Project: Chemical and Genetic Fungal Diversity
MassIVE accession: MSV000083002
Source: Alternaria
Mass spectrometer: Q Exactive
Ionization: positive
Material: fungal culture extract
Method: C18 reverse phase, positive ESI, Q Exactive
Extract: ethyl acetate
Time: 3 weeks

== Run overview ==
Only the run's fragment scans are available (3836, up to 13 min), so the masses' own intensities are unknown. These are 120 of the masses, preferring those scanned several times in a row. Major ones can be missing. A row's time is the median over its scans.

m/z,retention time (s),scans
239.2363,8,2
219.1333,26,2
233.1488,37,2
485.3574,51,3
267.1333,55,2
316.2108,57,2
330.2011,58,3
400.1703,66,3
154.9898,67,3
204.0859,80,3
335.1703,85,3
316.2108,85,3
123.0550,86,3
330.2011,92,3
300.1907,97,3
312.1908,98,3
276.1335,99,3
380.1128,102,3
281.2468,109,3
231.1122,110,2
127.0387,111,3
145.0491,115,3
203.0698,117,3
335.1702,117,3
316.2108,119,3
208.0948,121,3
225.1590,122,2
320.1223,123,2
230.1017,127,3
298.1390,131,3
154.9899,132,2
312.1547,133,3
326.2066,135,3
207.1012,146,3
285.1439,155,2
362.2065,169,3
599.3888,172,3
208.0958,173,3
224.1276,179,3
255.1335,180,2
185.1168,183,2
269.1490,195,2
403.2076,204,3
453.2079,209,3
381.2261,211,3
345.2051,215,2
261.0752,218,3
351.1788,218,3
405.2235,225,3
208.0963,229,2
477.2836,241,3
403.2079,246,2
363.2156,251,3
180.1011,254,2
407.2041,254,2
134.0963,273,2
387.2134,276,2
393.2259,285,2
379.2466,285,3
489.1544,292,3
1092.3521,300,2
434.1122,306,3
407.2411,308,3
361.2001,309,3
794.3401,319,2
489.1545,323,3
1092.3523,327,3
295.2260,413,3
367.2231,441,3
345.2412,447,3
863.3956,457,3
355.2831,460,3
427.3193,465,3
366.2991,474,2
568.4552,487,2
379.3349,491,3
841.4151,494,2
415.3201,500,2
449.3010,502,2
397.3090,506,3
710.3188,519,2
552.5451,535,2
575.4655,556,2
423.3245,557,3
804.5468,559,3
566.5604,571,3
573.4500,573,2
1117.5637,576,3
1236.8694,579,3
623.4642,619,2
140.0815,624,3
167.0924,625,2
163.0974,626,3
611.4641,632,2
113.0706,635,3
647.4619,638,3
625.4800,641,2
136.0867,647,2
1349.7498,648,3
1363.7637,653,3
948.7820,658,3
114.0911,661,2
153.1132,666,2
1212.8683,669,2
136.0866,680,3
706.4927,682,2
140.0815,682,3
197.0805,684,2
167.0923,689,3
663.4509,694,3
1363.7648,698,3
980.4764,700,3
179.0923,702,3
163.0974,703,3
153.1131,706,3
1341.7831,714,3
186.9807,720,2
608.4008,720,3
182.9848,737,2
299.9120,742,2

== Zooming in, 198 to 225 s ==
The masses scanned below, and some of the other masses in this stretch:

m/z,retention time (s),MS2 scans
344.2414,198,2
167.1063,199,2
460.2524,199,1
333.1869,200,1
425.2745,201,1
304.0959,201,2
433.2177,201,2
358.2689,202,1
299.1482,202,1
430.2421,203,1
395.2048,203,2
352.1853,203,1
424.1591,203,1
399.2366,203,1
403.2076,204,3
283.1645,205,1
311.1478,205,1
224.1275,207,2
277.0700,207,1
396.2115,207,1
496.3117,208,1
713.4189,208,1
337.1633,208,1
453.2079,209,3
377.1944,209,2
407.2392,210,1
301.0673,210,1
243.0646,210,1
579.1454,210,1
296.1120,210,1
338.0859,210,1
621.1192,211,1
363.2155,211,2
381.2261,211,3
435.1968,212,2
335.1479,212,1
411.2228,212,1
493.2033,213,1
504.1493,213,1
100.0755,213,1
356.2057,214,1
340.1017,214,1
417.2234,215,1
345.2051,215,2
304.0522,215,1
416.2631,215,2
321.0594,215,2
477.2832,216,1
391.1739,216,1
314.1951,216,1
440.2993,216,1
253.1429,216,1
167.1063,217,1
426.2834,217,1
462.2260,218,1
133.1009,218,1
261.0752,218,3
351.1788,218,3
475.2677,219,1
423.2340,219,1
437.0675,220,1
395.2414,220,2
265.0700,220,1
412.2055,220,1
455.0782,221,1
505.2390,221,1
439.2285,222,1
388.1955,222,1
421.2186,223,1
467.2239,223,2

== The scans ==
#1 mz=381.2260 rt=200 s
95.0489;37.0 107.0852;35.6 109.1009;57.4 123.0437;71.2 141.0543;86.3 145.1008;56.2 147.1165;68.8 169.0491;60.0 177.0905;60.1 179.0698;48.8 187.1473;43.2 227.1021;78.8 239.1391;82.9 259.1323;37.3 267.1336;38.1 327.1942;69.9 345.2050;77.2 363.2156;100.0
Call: Mass differences fit H2O to 363.2156, 2 H2O to 345.2050, 3 H2O to 327.1942. By mass alone: 169.0491 C8H9O4+, 147.1165 C11H15+, 145.1008 C11H13+, 141.0543 C7H9O3+, 123.0437 C7H7O2+, 109.1009 C8H13+, 107.0852 C8H11+, 95.0489 C6H7O+. Formula: undetermined. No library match.

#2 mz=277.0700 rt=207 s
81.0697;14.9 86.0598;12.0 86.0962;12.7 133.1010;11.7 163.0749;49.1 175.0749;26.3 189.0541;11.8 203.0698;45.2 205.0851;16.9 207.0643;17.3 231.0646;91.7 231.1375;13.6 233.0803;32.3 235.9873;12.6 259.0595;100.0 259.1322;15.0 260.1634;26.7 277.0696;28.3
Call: Best formula C14H12O6 as [M+H]+; not identified further.
Assigned peaks: 277.0696 precursor; 259.0595 C14H11O5+ (H2O lost); 233.0803 C13H13O4+ (CO2 lost); 231.0646 C13H11O4+ (CH2O2 lost); 207.0643 C11H11O4+ (C3H2O2 lost); 205.0851 C12H13O3+ (C2O3 lost); 203.0698 C12H11O3+ (C2H2O3 lost); 189.0541 C11H9O3+ (C3H4O3 lost); 175.0749 C11H11O2+ (C3H2O4 lost); 163.0749 C10H11O2+ (C4H2O4 lost); 81.0697 C6H9+ (C8H4O6 lost)

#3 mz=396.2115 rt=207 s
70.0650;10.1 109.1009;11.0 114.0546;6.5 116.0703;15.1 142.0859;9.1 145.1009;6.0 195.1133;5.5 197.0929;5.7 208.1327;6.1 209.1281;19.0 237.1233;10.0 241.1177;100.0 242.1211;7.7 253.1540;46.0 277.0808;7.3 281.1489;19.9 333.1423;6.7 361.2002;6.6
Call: By mass alone: 145.1009 C11H13+, 142.0859 C7H12NO2+, 116.0703 C5H10NO2+, 114.0546 C5H8NO2+, 109.1009 C8H13+, 70.0650 C4H8N+. Tentative formulas, best first: C19H30N3O6+, score 0.39. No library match.

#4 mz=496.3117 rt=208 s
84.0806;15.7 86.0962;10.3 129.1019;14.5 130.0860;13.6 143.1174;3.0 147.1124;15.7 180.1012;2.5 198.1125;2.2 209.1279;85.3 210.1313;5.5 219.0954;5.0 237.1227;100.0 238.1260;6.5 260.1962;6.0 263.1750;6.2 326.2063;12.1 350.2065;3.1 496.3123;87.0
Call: Best ion formula, uncertain: C24H42N5O6+. Estimated probability 0.57.
Assigned peaks: 496.3123 precursor; 326.2063 C16H28N3O4+ (C8H14N2O2 lost); 263.1750 C15H23N2O2+; 260.1962 C12H26N3O3+; 237.1227 C12H17N2O3+; 209.1279 C11H17N2O2+; 147.1124 C6H15N2O2+; 130.0860 C6H12NO2+; 129.1019 C6H13N2O+; 86.0962 C5H12N+; 84.0806 C5H10N+

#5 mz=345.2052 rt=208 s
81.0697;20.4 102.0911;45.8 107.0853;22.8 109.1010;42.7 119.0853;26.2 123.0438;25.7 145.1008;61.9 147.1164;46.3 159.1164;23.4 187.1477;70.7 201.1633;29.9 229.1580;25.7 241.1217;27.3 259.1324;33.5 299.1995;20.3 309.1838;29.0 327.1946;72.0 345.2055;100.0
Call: Mass differences fit H2O to 327.1946, 2 H2O to 309.1838, CH2O2 to 299.1995. By mass alone: 159.1164 C12H15+, 147.1164 C11H15+, 145.1008 C11H13+, 123.0438 C7H7O2+, 119.0853 C9H11+, 109.1010 C8H13+, 107.0853 C8H11+, 102.0911 C5H12NO+, 81.0697 C6H9+. Formula: undetermined. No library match.

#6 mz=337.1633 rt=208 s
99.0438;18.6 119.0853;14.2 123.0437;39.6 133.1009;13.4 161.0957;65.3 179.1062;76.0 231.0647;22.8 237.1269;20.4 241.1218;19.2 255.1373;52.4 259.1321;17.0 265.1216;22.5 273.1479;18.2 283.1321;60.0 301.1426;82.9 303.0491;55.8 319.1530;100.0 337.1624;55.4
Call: Best ion formula, uncertain: C18H25O6+. Estimated probability 0.56.
Assigned peaks: 337.1624 precursor; 319.1530 C18H23O5+ (H2O lost); 301.1426 C18H21O4+ (2 H2O lost); 283.1321 C18H19O3+ (3 H2O lost); 273.1479 C17H21O3+ (CH2O2 + H2O lost); 265.1216 C18H17O2+; 259.1321 C16H19O3+ (C2H6O3 lost); 255.1373 C17H19O2+; 241.1218 C16H17O2+; 237.1269 C17H17O+; 179.1062 C11H15O2+ (C7H10O4 lost); 161.0957 C11H13O+ (C7H12O5 lost); 133.1009 C10H13+; 123.0437 C7H7O2+; 119.0853 C9H11+; 99.0438 C5H7O2+

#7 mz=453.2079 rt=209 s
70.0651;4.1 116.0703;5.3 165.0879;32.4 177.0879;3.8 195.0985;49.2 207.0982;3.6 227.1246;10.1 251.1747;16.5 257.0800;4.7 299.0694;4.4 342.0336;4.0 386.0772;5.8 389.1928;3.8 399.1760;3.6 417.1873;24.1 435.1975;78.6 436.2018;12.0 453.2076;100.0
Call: Ion C21H34NaO9+, likely [M+Na]+ of C21H34O9; structure open. This scan alone may not settle the call. Estimated probability 0.86.
Assigned peaks: 453.2076 precursor; 435.1975 C21H32NaO8+ (H2O lost); 389.1928 C20H30NaO6+ (CH2O2 + H2O lost); 227.1246 C10H20NaO4+; 207.0982 C10H16NaO3+; 195.0985 C9H16NaO3+; 177.0879 C9H14NaO2+; 165.0879 C8H14NaO2+

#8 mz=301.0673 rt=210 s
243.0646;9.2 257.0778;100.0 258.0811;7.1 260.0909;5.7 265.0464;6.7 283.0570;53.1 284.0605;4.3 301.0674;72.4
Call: Ion C14H14NaO6+, likely [M+Na]+ of C14H14O6; structure open. Estimated probability 0.97.
Assigned peaks: 301.0674 precursor; 283.0570 C14H12NaO5+ (H2O lost); 257.0778 C13H14NaO4+ (CO2 lost); 243.0646 C14H11O4+
Structure candidates for C14H14O6 [M+Na]+, most likely first: Alternarienonic acid, COc1cc(O)c(C(=O)O)c(C2=C(C)CC(O)C2=O)c1, p=0.12; COc1cc(O)c2c(c1)C(C(=O)O)=C(C)CC(O)C2=O, p=0.03; none of these, p=0.85

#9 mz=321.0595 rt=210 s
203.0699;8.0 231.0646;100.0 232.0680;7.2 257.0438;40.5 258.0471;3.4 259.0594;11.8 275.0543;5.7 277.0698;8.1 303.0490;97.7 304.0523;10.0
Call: Ion C15H13O8+, likely [M+H]+ of C15H12O8; structure open. Estimated probability 0.99. Class: Benzene and substituted derivatives.
Assigned peaks: 303.0490 C15H11O7+ (H2O lost); 277.0698 C14H13O6+ (CO2 lost); 275.0543 C14H11O6+ (CH2O2 lost); 259.0594 C14H11O5+ (CH2O3 lost); 257.0438 C14H9O5+ (CH2O2 + H2O lost); 231.0646 C13H11O4+ (C2H2O4 lost); 203.0699 C12H11O3+ (C3H2O5 lost)

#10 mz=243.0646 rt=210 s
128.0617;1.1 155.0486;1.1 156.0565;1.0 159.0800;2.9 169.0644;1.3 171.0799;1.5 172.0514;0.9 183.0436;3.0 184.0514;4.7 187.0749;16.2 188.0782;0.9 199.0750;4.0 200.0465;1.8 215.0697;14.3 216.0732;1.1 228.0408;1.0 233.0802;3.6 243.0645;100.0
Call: The ion is C14H11O4+. May be an in-source fragment. Estimated probability 1.00.
Assigned peaks: 243.0645 precursor; 215.0697 C13H11O3+ (CO lost); 200.0465 C12H8O3+•; 199.0750 C13H11O2+ (CO2 lost); 187.0749 C12H11O2+ (C2O2 lost); 184.0514 C12H8O2+•; 183.0436 C12H7O2+ (C2H4O2 lost); 171.0799 C12H11O+ (C2O3 lost); 169.0644 C12H9O+ (C2H2O3 lost); 159.0800 C11H11O+ (C3O3 lost); 155.0486 C11H7O+ (C3H4O3 lost)

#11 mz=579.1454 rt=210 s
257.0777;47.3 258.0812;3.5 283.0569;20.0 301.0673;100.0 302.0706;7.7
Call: Appears at about the same time as scan 8, and the two masses fit one molecule, C14H14O6, as [M+Na]+ there and [2M+Na]+ here. So this ion is probably C28H28NaO12+.
Assigned peaks: 301.0673 C14H14NaO6+; 283.0569 C14H12NaO5+; 257.0777 C13H14NaO4+

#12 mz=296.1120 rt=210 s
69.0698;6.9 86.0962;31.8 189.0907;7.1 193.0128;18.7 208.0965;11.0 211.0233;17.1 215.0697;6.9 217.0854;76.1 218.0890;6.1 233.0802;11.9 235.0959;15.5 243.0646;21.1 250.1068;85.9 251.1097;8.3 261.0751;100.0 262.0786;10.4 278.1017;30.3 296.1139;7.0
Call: Appears at about the same time as scan 8, and together they fit one molecule, C14H14O6, as [M+Na]+ there and [M+NH4]+ here. That would make the ion C14H18NO6+.
Assigned peaks: 296.1139 precursor; 278.1017 C14H16NO5+ (H2O lost); 261.0751 C14H13O5+ (H2O + NH3 lost); 250.1068 C13H16NO4+ (CH2O2 lost); 243.0646 C14H11O4+ (2 H2O + NH3 lost); 235.0959 C13H15O4+ (CH3NO2 lost); 233.0802 C13H13O4+ (CH5NO2 lost); 217.0854 C13H13O3+ (CH5NO3 lost); 215.0697 C13H11O3+; 211.0233 C9H7O6+ (C5H11N lost); 208.0965 C11H14NO3+ (C3H4O3 lost); 193.0128 C9H5O5+ (C5H13NO lost); 189.0907 C12H13O2+ (C2H5NO4 lost); 69.0698 C5H9+

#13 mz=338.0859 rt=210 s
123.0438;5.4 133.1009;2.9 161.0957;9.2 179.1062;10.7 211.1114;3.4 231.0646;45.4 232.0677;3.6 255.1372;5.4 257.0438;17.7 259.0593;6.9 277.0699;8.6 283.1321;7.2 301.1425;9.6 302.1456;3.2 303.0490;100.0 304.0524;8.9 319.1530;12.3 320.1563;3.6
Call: Appears at about the same time as scan 9, and together they fit one molecule, C15H12O8, as [M+H]+ there and [M+NH4]+ here. [M+NH4]+ of C15H12O8; a weak lead is alternarian acid, COc1cc(O)c(C(=O)O)c(-c2c(C)cc(C(=O)O)oc2=O)c1 or something close to it. Estimated probability 0.60.
Assigned peaks: 303.0490 C15H11O7+ (H2O + NH3 lost); 277.0699 C14H13O6+ (CH3NO2 lost); 259.0593 C14H11O5+ (CH5NO3 lost); 257.0438 C14H9O5+; 231.0646 C13H11O4+ (C2H5NO4 lost); 161.0957 C11H13O+ (C4H3NO7 lost); 123.0438 C7H7O2+
Structure candidates for C15H12O8 [M+NH4]+, most likely first: alternarian acid, COc1cc(O)c(C(=O)O)c(-c2c(C)cc(C(=O)O)oc2=O)c1, p=0.40; COc1cc(O)cc(-c2c(C)cc(C(=O)O)oc2=O)c1C(=O)O, p=0.06; COc1cc(O)c2c(=O)oc(C(=O)O)c(C(C)=CC(=O)O)c2c1, p=0.05; COc1cc(O)c(C(=O)O)c(-c2c(C)cc(=O)oc2C(=O)O)c1, p=0.03; none of these, p=0.46

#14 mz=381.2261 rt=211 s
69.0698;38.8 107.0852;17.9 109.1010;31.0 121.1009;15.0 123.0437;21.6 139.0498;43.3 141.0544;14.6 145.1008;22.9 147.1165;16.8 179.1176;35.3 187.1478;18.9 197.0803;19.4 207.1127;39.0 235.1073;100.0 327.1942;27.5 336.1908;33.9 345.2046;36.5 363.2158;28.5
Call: Ion C21H33O6+, likely [M+H]+ of C21H32O6; structure open. Estimated probability 0.83.
Assigned peaks: 363.2158 C21H31O5+ (H2O lost); 345.2046 C21H29O4+ (2 H2O lost); 327.1942 C21H27O3+ (3 H2O lost); 197.0803 C10H13O4+ (C11H20O2 lost); 187.1478 C14H19+ (C7H14O6 lost); 147.1165 C11H15+; 145.1008 C11H13+; 141.0544 C7H9O3+; 123.0437 C7H7O2+; 121.1009 C9H13+; 109.1010 C8H13+; 107.0852 C8H11+; 69.0698 C5H9+

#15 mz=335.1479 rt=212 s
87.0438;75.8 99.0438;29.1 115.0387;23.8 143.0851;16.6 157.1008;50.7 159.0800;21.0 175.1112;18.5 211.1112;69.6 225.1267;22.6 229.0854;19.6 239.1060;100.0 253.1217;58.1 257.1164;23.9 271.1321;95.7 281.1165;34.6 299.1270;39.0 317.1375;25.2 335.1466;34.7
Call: The ion is C18H23O6+. Estimated probability 0.99.
Assigned peaks: 335.1466 precursor; 317.1375 C18H21O5+ (H2O lost); 299.1270 C18H19O4+ (2 H2O lost); 281.1165 C18H17O3+ (3 H2O lost); 271.1321 C17H19O3+ (CH2O2 + H2O lost); 257.1164 C16H17O3+ (C2H6O3 lost); 253.1217 C17H17O2+; 239.1060 C16H15O2+; 229.0854 C14H13O3+ (C4H10O3 lost); 225.1267 C16H17O+ (C2H6O5 lost); 211.1112 C15H15O+ (C3H8O5 lost); 175.1112 C12H15O+ (C6H8O5 lost); 159.0800 C11H11O+ (C7H12O5 lost); 157.1008 C12H13+ (C6H10O6 lost); 143.0851 C11H11+ (C7H12O6 lost); 115.0387 C5H7O3+; 99.0438 C5H7O2+; 87.0438 C4H7O2+

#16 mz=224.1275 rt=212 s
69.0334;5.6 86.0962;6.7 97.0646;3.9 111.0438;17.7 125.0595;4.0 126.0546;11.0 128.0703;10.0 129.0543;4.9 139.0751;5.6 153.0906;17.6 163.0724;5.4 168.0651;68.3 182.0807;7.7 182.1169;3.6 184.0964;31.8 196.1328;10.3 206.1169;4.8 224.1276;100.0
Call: The ion is C12H18NO3+. Estimated probability 1.00.
Assigned peaks: 224.1276 precursor; 206.1169 C12H16NO2+ (H2O lost); 196.1328 C11H18NO2+ (CO lost); 184.0964 C9H14NO3+ (C3H4 lost); 182.1169 C10H16NO2+ (C2H2O lost); 182.0807 C9H12NO3+ (C3H6 lost); 168.0651 C8H10NO3+ (C4H8 lost); 153.0906 C9H13O2+ (C3H5NO lost); 139.0751 C8H11O2+ (C4H7NO lost); 129.0543 C6H9O3+ (C6H9N lost); 128.0703 C6H10NO2+ (C6H8O lost); 126.0546 C6H8NO2+ (C6H10O lost); 125.0595 C7H9O2+ (C5H9NO lost); 111.0438 C6H7O2+ (C6H11NO lost); 97.0646 C6H9O+ (C6H9NO2 lost); 86.0962 C5H12N+ (C7H6O3 lost); 69.0334 C4H5O+ (C8H13NO2 lost)

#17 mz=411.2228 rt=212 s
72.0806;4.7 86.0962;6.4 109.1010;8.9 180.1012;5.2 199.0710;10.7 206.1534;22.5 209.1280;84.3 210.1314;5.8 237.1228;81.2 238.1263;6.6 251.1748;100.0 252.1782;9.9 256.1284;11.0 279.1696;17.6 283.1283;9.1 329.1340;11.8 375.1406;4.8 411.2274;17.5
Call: Ion C19H31N4O6+, likely [M+H]+ of C19H30N4O6; structure open. Estimated probability 0.82.
Assigned peaks: 411.2274 precursor; 283.1283 C13H19N2O5+ (C6H12N2O lost); 279.1696 C15H23N2O3+ (C4H8N2O3 lost); 256.1284 C11H18N3O4+ (C8H13NO2 lost); 251.1748 C14H23N2O2+ (C5H8N2O4 lost); 237.1228 C12H17N2O3+ (C7H14N2O3 lost); 209.1280 C11H17N2O2+; 206.1534 C13H20NO+; 199.0710 C8H11N2O4+; 180.1012 C10H14NO2+; 109.1010 C8H13+; 86.0962 C5H12N+; 72.0806 C4H10N+
Structure candidates for C19H30N4O6 [M+H]+, most likely first: CCCCNC(=O)NC(=O)COC(=O)CN1C(=O)NC2(CCC(CC)CC2)C1=O, p=0.15; none of these, p=0.85

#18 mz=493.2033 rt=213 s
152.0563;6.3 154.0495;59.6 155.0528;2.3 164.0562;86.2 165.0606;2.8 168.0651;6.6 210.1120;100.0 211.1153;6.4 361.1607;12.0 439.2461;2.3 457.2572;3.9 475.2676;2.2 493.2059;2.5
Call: Mass differences fit C5H8O4 to 361.1607. By mass alone: 168.0651 C8H10NO3+, 164.0562 C6H6N5O+, 154.0495 C7H8NO3+. Formula: undetermined. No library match.

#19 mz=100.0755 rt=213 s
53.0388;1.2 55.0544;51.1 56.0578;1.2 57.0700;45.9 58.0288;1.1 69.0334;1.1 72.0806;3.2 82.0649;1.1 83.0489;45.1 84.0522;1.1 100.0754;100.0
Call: The ion is C5H10NO+. Estimated probability 1.00.
Assigned peaks: 100.0754 precursor; 83.0489 C5H7O+ (NH3 lost); 72.0806 C4H10N+ (CO lost); 57.0700 C4H9+ (HNCO lost); 55.0544 C4H7+ (CH3NO lost)

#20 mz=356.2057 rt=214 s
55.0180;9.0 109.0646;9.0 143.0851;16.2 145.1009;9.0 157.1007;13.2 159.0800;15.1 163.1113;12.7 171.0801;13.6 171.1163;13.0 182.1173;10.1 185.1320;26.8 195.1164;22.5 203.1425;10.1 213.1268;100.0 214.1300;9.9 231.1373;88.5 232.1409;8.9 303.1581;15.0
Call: Ion C18H30NO6+, likely [M+NH4]+ of C18H26O6; structure open. Estimated probability 0.98.
Assigned peaks: 303.1581 C18H23O4+ (2 H2O + NH3 lost); 231.1373 C15H19O2+; 213.1268 C15H17O+; 203.1425 C14H19O+ (C4H11NO5 lost); 195.1164 C15H15+; 185.1320 C14H17+; 182.1173 C10H16NO2+ (C8H14O4 lost); 171.1163 C13H15+; 171.0801 C12H11O+; 163.1113 C11H15O+ (C7H15NO5 lost); 159.0800 C11H11O+; 157.1007 C12H13+; 145.1009 C11H13+; 143.0851 C11H11+; 109.0646 C7H9O+; 55.0180 C3H3O+

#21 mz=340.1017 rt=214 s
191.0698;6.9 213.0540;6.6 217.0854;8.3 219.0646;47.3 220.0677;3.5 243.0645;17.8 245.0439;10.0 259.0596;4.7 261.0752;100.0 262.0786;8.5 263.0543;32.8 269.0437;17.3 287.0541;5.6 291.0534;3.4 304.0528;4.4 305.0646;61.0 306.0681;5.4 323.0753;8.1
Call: The ion is C15H18NO8+. Estimated probability 1.00.
Assigned peaks: 323.0753 C15H15O8+ (NH3 lost); 305.0646 C15H13O7+ (H2O + NH3 lost); 287.0541 C15H11O6+ (2 H2O + NH3 lost); 269.0437 C15H9O5+; 263.0543 C13H11O6+ (C2H7NO2 lost); 261.0752 C14H13O5+ (CH5NO3 lost); 259.0596 C14H11O5+; 245.0439 C13H9O5+; 243.0645 C14H11O4+; 219.0646 C12H11O4+ (C3H7NO4 lost); 217.0854 C13H13O3+ (C2H5NO5 lost); 213.0540 C13H9O3+; 191.0698 C11H11O3+ (C4H7NO5 lost)

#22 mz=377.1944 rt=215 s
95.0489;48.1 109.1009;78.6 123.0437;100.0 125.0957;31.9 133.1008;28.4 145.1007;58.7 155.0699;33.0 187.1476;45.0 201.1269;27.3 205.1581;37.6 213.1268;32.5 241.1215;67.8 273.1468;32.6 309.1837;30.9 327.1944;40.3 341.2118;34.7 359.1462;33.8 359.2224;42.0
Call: Tentative formulas, best first: C21H29O6+, score 0.88. Assuming C21H29O6+: peaks explained: 241.1215 C16H17O2+, 213.1268 C15H17O+, 205.1581 C14H21O+, 201.1269 C14H17O+, 187.1476 C14H19+, 155.0699 C8H11O3+, 145.1007 C11H13+, 133.1008 C10H13+, 125.0957 C8H13O+, 123.0437 C7H7O2+, 109.1009 C8H13+, 95.0489 C6H7O+. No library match.

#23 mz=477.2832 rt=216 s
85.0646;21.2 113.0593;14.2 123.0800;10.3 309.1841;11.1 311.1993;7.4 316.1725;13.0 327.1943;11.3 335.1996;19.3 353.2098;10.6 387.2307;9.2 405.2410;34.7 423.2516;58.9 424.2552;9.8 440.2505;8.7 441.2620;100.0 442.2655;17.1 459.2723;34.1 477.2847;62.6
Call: The ion is C27H41O7+. Estimated probability 1.00.
Assigned peaks: 477.2847 precursor; 459.2723 C27H39O6+ (H2O lost); 441.2620 C27H37O5+ (2 H2O lost); 423.2516 C27H35O4+ (3 H2O lost); 405.2410 C27H33O3+; 387.2307 C27H31O2+; 327.1943 C21H27O3+ (C6H14O4 lost); 311.1993 C21H27O2+ (C6H14O5 lost); 123.0800 C8H11O+; 113.0593 C6H9O2+; 85.0646 C5H9O+

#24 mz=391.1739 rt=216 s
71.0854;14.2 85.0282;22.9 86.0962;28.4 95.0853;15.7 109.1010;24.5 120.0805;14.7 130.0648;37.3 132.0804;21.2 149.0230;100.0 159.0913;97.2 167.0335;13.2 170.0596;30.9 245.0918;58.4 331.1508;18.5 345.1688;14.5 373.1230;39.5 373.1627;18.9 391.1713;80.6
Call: Tentative: H-trp-trp-oh (C22H22N4O3, [M+H]+), c1ccc2c(CC(N)C(=O)NC(Cc3c[nH]c4ccccc34)C(=O)O)c[nH]c2c1, or a close isomer. Class: Carboxylic acids and derivatives.
Assigned peaks: 391.1713 precursor; 245.0918 C13H13N2O3+ (C9H10N2 lost); 170.0596 C11H8NO+; 159.0913 C10H11N2+; 149.0230 C8H5O3+; 132.0804 C9H10N+; 130.0648 C9H8N+; 120.0805 C8H10N+; 86.0962 C5H12N+; 71.0854 C5H11+

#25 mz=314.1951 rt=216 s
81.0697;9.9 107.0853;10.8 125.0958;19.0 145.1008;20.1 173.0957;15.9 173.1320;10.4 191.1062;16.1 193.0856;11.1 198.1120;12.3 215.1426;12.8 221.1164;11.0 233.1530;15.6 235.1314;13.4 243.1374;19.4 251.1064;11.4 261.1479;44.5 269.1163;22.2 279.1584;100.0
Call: Ion C16H28NO5+, likely [M+NH4]+ of C16H24O5; structure open. Estimated probability 0.98.
Assigned peaks: 279.1584 C16H23O4+ (H2O + NH3 lost); 261.1479 C16H21O3+ (2 H2O + NH3 lost); 243.1374 C16H19O2+; 235.1314 C14H19O3+; 233.1530 C15H21O2+; 221.1164 C13H17O3+; 215.1426 C15H19O+; 198.1120 C10H16NO3+ (C6H12O2 lost); 173.1320 C13H17+; 145.1008 C11H13+; 125.0958 C8H13O+ (C8H15NO4 lost); 107.0853 C8H11+; 81.0697 C6H9+

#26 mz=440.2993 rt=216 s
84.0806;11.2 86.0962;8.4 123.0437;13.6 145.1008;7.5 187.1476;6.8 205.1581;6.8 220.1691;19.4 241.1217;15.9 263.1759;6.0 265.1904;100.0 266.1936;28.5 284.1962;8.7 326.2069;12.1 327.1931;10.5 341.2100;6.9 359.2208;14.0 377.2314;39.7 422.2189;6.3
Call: The ion is C24H42NO6+. This scan alone may not settle the call.

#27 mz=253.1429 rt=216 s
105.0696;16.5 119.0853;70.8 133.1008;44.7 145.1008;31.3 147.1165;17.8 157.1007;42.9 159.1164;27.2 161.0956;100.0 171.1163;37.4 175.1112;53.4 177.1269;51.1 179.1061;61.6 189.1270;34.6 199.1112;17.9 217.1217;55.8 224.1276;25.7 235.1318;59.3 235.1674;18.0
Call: Ion C14H21O4+, likely [M+H]+ of C14H20O4; structure open. Estimated probability 0.75.
Assigned peaks: 235.1318 C14H19O3+ (H2O lost); 217.1217 C14H17O2+ (2 H2O lost); 199.1112 C14H15O+ (3 H2O lost); 189.1270 C13H17O+ (CH2O2 + H2O lost); 179.1061 C11H15O2+ (C3H6O2 lost); 177.1269 C12H17O+ (C2H4O3 lost); 175.1112 C12H15O+ (C2H6O3 lost); 171.1163 C13H15+; 161.0956 C11H13O+ (C3H8O3 lost); 159.1164 C12H15+ (C2H6O4 lost); 157.1007 C12H13+; 147.1165 C11H15+ (C3H6O4 lost); 145.1008 C11H13+ (C3H8O4 lost); 133.1008 C10H13+ (C4H8O4 lost); 119.0853 C9H11+ (C5H10O4 lost); 105.0696 C8H9+ (C6H12O4 lost)

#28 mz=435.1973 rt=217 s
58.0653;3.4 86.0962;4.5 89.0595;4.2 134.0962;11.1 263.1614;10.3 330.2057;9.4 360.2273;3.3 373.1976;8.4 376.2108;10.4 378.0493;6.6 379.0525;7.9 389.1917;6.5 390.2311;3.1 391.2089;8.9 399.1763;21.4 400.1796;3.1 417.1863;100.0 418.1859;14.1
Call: Mass differences fit H2O to 417.1863, 2 H2O to 399.1763. By mass alone: 134.0962 C9H12N+. Formula: undetermined. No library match.

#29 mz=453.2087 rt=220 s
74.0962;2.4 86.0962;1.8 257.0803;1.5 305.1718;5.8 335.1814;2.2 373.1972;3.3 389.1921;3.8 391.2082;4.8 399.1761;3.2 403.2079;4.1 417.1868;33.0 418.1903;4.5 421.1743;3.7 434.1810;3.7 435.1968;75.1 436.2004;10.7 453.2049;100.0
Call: Mass differences fit 2 H2O to 417.1868. Formula: undetermined. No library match.

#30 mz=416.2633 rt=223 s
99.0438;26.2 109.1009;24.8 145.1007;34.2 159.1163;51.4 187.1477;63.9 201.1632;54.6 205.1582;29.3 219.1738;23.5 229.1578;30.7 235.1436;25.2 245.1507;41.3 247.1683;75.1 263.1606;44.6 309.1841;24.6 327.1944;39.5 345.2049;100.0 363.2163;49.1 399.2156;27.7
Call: Ion C21H38NO7+, likely [M+NH4]+ of C21H34O7; structure open. Estimated probability 0.88.
Assigned peaks: 363.2163 C21H31O5+ (2 H2O + NH3 lost); 345.2049 C21H29O4+; 327.1944 C21H27O3+; 219.1738 C15H23O+ (C6H15NO6 lost); 205.1582 C14H21O+; 201.1632 C15H21+; 187.1477 C14H19+; 159.1163 C12H15+; 145.1007 C11H13+; 109.1009 C8H13+; 99.0438 C5H7O2+

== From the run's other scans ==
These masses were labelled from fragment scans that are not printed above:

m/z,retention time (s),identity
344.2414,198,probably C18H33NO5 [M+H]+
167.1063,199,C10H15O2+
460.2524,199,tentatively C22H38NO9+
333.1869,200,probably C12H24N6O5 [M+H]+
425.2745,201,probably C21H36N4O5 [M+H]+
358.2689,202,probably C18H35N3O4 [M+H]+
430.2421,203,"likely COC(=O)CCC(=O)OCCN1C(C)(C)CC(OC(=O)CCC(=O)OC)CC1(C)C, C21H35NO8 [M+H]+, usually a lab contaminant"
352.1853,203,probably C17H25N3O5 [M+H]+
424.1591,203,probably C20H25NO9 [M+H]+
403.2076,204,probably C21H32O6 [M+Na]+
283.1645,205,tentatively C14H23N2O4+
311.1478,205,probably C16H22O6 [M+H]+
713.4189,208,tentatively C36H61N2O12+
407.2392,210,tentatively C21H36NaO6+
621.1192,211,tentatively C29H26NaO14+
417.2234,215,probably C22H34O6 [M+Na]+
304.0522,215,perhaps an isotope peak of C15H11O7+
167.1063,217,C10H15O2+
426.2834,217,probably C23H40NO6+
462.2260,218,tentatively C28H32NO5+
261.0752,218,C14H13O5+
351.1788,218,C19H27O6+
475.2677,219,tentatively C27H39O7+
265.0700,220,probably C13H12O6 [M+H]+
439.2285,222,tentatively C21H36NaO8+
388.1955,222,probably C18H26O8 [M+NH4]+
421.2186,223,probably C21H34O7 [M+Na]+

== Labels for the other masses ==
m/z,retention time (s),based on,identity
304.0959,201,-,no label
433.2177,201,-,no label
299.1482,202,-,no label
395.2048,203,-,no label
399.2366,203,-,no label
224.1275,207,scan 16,C12H18NO3+
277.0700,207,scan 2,probably C14H12O6 [M+H]+
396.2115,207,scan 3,no label
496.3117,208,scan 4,tentatively C24H42N5O6+
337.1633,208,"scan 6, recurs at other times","tentatively C18H25O6+ (perhaps background, or a peak's tail)"
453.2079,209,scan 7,probably C21H34O9 [M+Na]+
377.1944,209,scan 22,no label
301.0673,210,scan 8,probably C14H14O6 [M+Na]+
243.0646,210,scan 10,C14H11O4+
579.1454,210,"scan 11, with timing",probably [2M+Na]+ of the molecule that gives 301.0673 (C14H14O6)
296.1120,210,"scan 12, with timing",probably [M+NH4]+ of the molecule that gives 301.0673 (C14H14O6)
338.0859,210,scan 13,"tentatively alternarian acid or an isomer, C15H12O8 [M+NH4]+"
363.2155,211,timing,probably [M+H-H2O]+ of the molecule that gives 381.2261 (C21H32O6)
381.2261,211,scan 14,probably C21H32O6 [M+H]+
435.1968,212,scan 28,no label
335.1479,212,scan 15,C18H23O6+
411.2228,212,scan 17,probably C19H30N4O6 [M+H]+
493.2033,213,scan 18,no label
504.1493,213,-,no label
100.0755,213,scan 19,C5H10NO+
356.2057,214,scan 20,probably C18H26O6 [M+NH4]+
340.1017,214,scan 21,C15H18NO8+
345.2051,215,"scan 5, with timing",probably [M+H-2H2O]+ of the molecule that gives 381.2261 (C21H32O6)
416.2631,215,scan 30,probably C21H34O7 [M+NH4]+
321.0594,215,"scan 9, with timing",probably [M+H]+ of the molecule that gives 338.0859 (tentatively alternarian acid or an isomer)
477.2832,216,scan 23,C27H41O7+
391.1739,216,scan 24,"tentatively H-trp-trp-oh or an isomer, C22H22N4O3 [M+H]+"
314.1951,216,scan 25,probably C16H24O5 [M+NH4]+
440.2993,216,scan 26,probably C24H42NO6+
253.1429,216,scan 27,probably C14H20O4 [M+H]+
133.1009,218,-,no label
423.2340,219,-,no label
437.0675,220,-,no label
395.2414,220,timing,probably [M+H]+ of the molecule that gives 417.2234 (C22H34O6)
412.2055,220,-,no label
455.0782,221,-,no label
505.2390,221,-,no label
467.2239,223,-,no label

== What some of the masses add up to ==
- At 210 s, 3 masses probably come from one molecule, C14H14O6: 301.0673 [M+Na]+, 296.1120 [M+NH4]+ and 579.1454 [2M+Na]+.
- At 210 s, 2 masses probably come from one molecule, tentatively alternarian acid or an isomer (C15H12O8): 338.0859 [M+NH4]+ and 321.0594 [M+H]+.
- At 211 s, 3 masses probably come from one molecule, C21H32O6: 381.2261 [M+H]+, 363.2155 [M+H-H2O]+ and 345.2051 [M+H-2H2O]+.
- At 215 s, 2 masses probably come from one molecule, C22H34O6: 417.2234 [M+Na]+ and 395.2414 [M+H]+.